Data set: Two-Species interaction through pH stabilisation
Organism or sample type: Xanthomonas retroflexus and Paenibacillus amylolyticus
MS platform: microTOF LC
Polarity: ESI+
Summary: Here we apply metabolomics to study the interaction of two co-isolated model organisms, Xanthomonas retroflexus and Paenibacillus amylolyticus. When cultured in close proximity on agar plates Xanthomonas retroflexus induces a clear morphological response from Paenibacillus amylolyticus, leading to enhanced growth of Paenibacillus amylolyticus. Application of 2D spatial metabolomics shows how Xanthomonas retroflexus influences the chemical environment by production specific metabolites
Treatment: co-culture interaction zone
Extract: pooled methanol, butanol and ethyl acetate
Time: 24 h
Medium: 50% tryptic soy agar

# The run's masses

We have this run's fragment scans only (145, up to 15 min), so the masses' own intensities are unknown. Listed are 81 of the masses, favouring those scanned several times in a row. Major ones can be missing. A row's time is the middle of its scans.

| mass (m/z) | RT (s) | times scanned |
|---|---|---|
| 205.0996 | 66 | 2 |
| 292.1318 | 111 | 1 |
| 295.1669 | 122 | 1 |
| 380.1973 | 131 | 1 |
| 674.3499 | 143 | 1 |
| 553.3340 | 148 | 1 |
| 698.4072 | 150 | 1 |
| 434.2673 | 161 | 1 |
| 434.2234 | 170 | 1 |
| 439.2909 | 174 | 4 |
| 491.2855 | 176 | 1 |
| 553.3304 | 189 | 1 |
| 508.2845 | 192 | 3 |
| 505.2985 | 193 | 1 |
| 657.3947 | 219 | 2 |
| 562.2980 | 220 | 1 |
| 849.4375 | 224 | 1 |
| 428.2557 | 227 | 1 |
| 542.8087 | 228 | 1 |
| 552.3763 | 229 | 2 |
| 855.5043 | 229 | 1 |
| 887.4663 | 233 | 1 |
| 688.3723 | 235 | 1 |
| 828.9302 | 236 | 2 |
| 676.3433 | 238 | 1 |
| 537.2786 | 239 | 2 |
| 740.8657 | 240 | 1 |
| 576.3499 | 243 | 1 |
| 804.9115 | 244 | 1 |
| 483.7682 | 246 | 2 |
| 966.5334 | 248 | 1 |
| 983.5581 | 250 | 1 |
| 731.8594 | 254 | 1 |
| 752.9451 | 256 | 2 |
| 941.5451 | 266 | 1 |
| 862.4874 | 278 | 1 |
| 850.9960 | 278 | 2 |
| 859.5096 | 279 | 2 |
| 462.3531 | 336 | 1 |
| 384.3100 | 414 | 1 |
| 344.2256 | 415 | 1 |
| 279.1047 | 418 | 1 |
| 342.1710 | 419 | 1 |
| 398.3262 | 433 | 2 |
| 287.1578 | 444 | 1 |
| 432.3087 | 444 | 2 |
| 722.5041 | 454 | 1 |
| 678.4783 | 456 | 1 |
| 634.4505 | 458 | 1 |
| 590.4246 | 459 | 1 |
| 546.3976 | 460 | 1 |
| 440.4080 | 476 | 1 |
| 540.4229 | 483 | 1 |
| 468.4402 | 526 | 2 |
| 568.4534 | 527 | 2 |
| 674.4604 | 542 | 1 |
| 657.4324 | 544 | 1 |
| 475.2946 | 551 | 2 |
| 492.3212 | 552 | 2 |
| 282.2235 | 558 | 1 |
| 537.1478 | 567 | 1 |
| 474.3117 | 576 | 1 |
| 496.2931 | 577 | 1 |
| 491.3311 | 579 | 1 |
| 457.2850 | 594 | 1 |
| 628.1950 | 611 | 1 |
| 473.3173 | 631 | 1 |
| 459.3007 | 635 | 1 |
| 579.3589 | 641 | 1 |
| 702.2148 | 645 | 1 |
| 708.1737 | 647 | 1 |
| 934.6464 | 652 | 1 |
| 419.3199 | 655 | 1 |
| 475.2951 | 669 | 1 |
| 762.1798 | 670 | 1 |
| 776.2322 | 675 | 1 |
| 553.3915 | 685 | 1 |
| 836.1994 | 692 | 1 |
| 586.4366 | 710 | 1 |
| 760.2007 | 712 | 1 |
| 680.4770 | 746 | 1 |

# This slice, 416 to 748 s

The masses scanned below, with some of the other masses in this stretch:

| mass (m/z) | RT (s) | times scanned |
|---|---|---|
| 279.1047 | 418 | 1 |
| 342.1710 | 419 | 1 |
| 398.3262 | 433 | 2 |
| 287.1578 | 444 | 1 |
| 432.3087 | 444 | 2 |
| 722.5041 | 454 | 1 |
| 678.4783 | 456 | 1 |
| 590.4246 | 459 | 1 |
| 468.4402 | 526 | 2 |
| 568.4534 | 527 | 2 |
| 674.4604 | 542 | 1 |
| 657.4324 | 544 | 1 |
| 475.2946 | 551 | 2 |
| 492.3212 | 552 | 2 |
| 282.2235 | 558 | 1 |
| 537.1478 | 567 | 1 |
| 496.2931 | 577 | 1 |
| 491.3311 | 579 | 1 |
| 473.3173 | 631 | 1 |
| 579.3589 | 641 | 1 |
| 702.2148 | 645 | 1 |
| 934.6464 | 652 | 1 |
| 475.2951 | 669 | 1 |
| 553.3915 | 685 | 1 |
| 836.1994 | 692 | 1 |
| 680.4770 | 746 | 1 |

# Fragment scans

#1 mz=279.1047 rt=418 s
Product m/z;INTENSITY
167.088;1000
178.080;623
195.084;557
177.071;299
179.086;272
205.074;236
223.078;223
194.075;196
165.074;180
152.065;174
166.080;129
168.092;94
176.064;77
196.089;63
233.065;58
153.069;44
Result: Best ion formula, uncertain: C18H15O3+. A better scan would help confirm this.
Chance of each structure for C18H14O3 [M+H]+:
  2-ethoxy-3-phenylnaphthalene-1,4-dione, CCOC1=C(c2ccccc2)C(=O)c2ccccc2C1=O (0.21)
  not listed (0.79)
Peak formulas, by exact mass:
  223.078 C15H11O2+ (C3H4O lost)
  177.071 C14H9+
  167.088 C13H11+

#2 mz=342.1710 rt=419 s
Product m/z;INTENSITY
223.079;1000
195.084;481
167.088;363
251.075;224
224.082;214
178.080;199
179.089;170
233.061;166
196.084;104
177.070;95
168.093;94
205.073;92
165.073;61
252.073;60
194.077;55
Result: Best ion formula, uncertain: C20H24NO4+.
Peak formulas, by exact mass:
  223.079 C15H11O2+
  195.084 C14H11O+
  179.089 C14H11+
  177.070 C14H9+
  167.088 C13H11+

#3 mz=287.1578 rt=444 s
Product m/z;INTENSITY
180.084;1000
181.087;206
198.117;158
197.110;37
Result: Best ion formula, uncertain: C20H19N2+. A better scan would help confirm this.
Peak formulas, by exact mass:
  180.084 C13H10N+

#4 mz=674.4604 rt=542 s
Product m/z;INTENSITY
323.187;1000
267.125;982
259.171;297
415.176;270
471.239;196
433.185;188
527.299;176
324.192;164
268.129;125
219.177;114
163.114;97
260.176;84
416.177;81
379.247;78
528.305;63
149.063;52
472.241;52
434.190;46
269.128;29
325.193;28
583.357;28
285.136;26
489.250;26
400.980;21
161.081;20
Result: [M+NH4]+ of C39H60O8, probably CC(C)(C)c1cc(CCC(=O)OCC(CO)(CO)COC(=O)CCc2cc(C(C)(C)C)c(O)c(C(C)(C)C)c2)cc(C(C)(C)C)c1O. Class: Benzene and substituted derivatives.
Chance of each structure for C39H60O8 [M+NH4]+:
  CC(C)(C)c1cc(CCC(=O)OCC(CO)(CO)COC(=O)CCc2cc(C(C)(C)C)c(O)c(C(C)(C)C)c2)cc(C(C)(C)C)c1O (0.74)
  not listed (0.26)
Peak formulas, by exact mass:
  433.185 C23H29O8+
  379.247 C22H35O5+
  323.187 C18H27O5+
  267.125 C14H19O5+
  259.171 C17H23O2+
  219.177 C15H23O+ (piece *Cc1cc(C(C)(C)C)c(O)c(C(C)(C)C)c1)
  163.114 C11H15O+

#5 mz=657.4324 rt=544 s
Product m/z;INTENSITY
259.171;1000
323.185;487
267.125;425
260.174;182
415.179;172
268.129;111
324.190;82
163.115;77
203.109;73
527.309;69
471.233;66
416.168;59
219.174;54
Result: Comes out with scan 4, and the two masses fit one molecule, C39H60O8, as [M+NH4]+ there and [M+H]+ here. [M+H]+ of C39H60O8, probably CC(C)(C)c1cc(CCC(=O)OCC(CO)(CO)COC(=O)CCc2cc(C(C)(C)C)c(O)c(C(C)(C)C)c2)cc(C(C)(C)C)c1O.
Chance of each structure for C39H60O8 [M+H]+:
  CC(C)(C)c1cc(CCC(=O)OCC(CO)(CO)COC(=O)CCc2cc(C(C)(C)C)c(O)c(C(C)(C)C)c2)cc(C(C)(C)C)c1O (0.74)
  not listed (0.26)
Peak formulas, by exact mass:
  527.309 C31H43O7+
  415.179 C23H27O7+
  323.185 C18H27O5+
  267.125 C14H19O5+
  259.171 C17H23O2+
  219.174 C15H23O+ (piece *Cc1cc(C(C)(C)C)c(O)c(C(C)(C)C)c1)
  203.109 C13H15O2+

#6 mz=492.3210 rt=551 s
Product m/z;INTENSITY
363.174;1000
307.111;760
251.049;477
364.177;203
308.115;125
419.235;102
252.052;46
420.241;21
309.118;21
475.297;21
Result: [M+NH4]+ of C28H43O4P; best candidate, uncertain: bis(2,4-ditert-butylphenyl) hydrogen phosphate, CC(C)(C)c1ccc(OP(=O)(O)Oc2ccc(C(C)(C)C)cc2C(C)(C)C)c(C(C)(C)C)c1. Class: Organic phosphoric acids and derivatives.
Chance of each structure for C28H43O4P [M+NH4]+:
  bis(2,4-ditert-butylphenyl) hydrogen phosphate, CC(C)(C)c1ccc(OP(=O)(O)Oc2ccc(C(C)(C)C)cc2C(C)(C)C)c(C(C)(C)C)c1 (0.64)
  bis(2,6-ditert-butylphenyl) hydrogen phosphate, CC(C)(C)c1cccc(C(C)(C)C)c1OP(=O)(O)Oc1c(C(C)(C)C)cccc1C(C)(C)C (0.04)
  bis(3,5-ditert-butylphenyl) hydrogen phosphate, CC(C)(C)c1cc(OP(=O)(O)Oc2cc(C(C)(C)C)cc(C(C)(C)C)c2)cc(C(C)(C)C)c1 (0.03)
  not listed (0.29)
Peak formulas, by exact mass:
  419.235 C24H36O4P+ (C4H11N lost)
  363.174 C20H28O4P+
  307.111 C16H20O4P+

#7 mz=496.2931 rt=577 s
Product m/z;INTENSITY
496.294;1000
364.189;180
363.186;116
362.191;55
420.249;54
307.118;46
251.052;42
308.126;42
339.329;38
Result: Best ion formula, uncertain: C28H44NNaO3P+. This ion alone may not settle the call.

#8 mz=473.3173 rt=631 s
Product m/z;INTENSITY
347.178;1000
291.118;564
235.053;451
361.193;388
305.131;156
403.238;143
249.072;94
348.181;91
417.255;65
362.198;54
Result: Likely formula C29H45O3P ([M+H]+, ion C29H46O3P+). Class: Benzene and substituted derivatives. A better scan would help confirm this.
Chance of each structure for C29H45O3P [M+H]+:
  bis(2,4-ditert-butylphenyl) methyl phosphite, COP(Oc1ccc(C(C)(C)C)cc1C(C)(C)C)Oc1ccc(C(C)(C)C)cc1C(C)(C)C (0.24)
  CC(C)(C)c1ccc(OP(C)(=O)Oc2ccc(C(C)(C)C)cc2C(C)(C)C)c(C(C)(C)C)c1 (0.07)
  Cc1cc(C(C)(C)C)c(OP(O)Oc2ccc(C(C)(C)C)cc2C(C)(C)C)c(C(C)(C)C)c1 (0.03)
  not listed (0.66)
Peak formulas, by exact mass:
  417.255 C25H38O3P+ (C4H8 lost)
  403.238 C24H36O3P+ (C5H10 lost)
  361.193 C21H30O3P+
  347.178 C20H28O3P+
  305.131 C17H22O3P+
  291.118 C16H20O3P+

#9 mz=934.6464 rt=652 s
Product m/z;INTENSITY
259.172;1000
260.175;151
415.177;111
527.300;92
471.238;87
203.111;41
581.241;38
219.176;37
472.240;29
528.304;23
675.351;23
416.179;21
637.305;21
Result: Best ion formula, uncertain: C56H88NO10+. This ion alone may not settle the call.
Peak formulas, by exact mass:
  527.300 C31H43O7+
  415.177 C23H27O7+
  259.172 C17H23O2+

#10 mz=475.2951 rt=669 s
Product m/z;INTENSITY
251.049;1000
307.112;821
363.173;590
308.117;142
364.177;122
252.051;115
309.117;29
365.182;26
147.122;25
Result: Likely formula C28H43O4P ([M+H]+, ion C28H44O4P+). Class: Organic phosphoric acids and derivatives.
Peak formulas, by exact mass:
  363.173 C20H28O4P+
  307.112 C16H20O4P+

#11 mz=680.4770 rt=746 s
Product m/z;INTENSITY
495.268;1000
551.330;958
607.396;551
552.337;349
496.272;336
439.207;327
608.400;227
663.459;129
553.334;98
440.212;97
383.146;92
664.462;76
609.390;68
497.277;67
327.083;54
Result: [M+NH4]+ of C42H63O4P, probably Tris(2,4-di-tert-butylphenyl)phosphate, CC(C)(C)c1ccc(OP(=O)(Oc2ccc(C(C)(C)C)cc2C(C)(C)C)Oc2ccc(C(C)(C)C)cc2C(C)(C)C)c(C(C)(C)C)c1. Class: Organic phosphoric acids and derivatives.
Chance of each structure for C42H63O4P [M+NH4]+:
  Tris(2,4-di-tert-butylphenyl)phosphate, CC(C)(C)c1ccc(OP(=O)(Oc2ccc(C(C)(C)C)cc2C(C)(C)C)Oc2ccc(C(C)(C)C)cc2C(C)(C)C)c(C(C)(C)C)c1 (0.80)
  not listed (0.20)
Peak formulas, by exact mass:
  663.459 C42H64O4P+ (NH3 lost)
  607.396 C38H56O4P+ (C4H11N lost)
  551.330 C34H48O4P+
  495.268 C30H40O4P+
  439.207 C26H32O4P+
  383.146 C22H24O4P+

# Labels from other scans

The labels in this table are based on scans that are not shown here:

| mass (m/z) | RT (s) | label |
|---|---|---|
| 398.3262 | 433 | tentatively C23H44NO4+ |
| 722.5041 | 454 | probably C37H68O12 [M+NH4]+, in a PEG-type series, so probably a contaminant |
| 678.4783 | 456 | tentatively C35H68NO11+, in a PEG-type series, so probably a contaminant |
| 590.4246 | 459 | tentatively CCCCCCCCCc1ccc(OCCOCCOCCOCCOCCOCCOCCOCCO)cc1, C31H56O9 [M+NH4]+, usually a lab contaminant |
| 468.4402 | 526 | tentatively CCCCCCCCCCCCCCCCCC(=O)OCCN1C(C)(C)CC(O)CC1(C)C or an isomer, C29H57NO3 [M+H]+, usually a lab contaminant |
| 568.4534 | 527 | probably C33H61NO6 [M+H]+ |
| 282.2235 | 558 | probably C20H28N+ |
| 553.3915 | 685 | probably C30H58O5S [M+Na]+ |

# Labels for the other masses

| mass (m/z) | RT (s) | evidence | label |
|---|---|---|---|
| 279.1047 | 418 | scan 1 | tentatively C18H15O3+ |
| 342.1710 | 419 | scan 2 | tentatively C20H24NO4+ |
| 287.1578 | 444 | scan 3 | tentatively C20H19N2+ |
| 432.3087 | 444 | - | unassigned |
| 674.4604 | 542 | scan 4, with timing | probably [M+NH4]+ of the molecule that gives 657.4324 (C39H60O8), usually a lab contaminant |
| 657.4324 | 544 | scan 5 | likely CC(C)(C)c1cc(CCC(=O)OCC(CO)(CO)COC(=O)CCc2cc(C(C)(C)C)c(O)c(C(C)(C)C)c2)cc(C(C)(C)C)c1O, C39H60O8 [M+H]+, usually a lab contaminant |
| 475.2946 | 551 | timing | probably [M+H]+ of the molecule that gives 492.3212 (C28H43O4P), usually a lab contaminant |
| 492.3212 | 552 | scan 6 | tentatively bis(2,4-ditert-butylphenyl) hydrogen phosphate, C28H43O4P [M+NH4]+, usually a lab contaminant |
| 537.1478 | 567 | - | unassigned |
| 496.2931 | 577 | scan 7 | tentatively C28H44NNaO3P+ |
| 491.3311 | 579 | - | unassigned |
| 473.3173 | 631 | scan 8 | probably C29H45O3P [M+H]+ |
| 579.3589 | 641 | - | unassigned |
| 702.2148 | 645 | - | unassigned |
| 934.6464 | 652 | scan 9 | tentatively C56H88NO10+ |
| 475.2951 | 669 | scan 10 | probably C28H43O4P [M+H]+ |
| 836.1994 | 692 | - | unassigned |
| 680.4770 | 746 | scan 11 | likely Tris(2,4-di-tert-butylphenyl)phosphate, C42H63O4P [M+NH4]+, usually a lab contaminant |

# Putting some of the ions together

- At 544 s, 2 masses probably come from one molecule, likely CC(C)(C)c1cc(CCC(=O)OCC(CO)(CO)COC(=O)CCc2cc(C(C)(C)C)c(O)c(C(C)(C)C)c2)cc(C(C)(C)C)c1O (C39H60O8), usually a lab contaminant: 657.4324 [M+H]+ and 674.4604 [M+NH4]+.
- At 552 s, 2 masses probably come from one molecule, tentatively bis(2,4-ditert-butylphenyl) hydrogen phosphate (C28H43O4P), usually a lab contaminant: 492.3212 [M+NH4]+ and 475.2946 [M+H]+.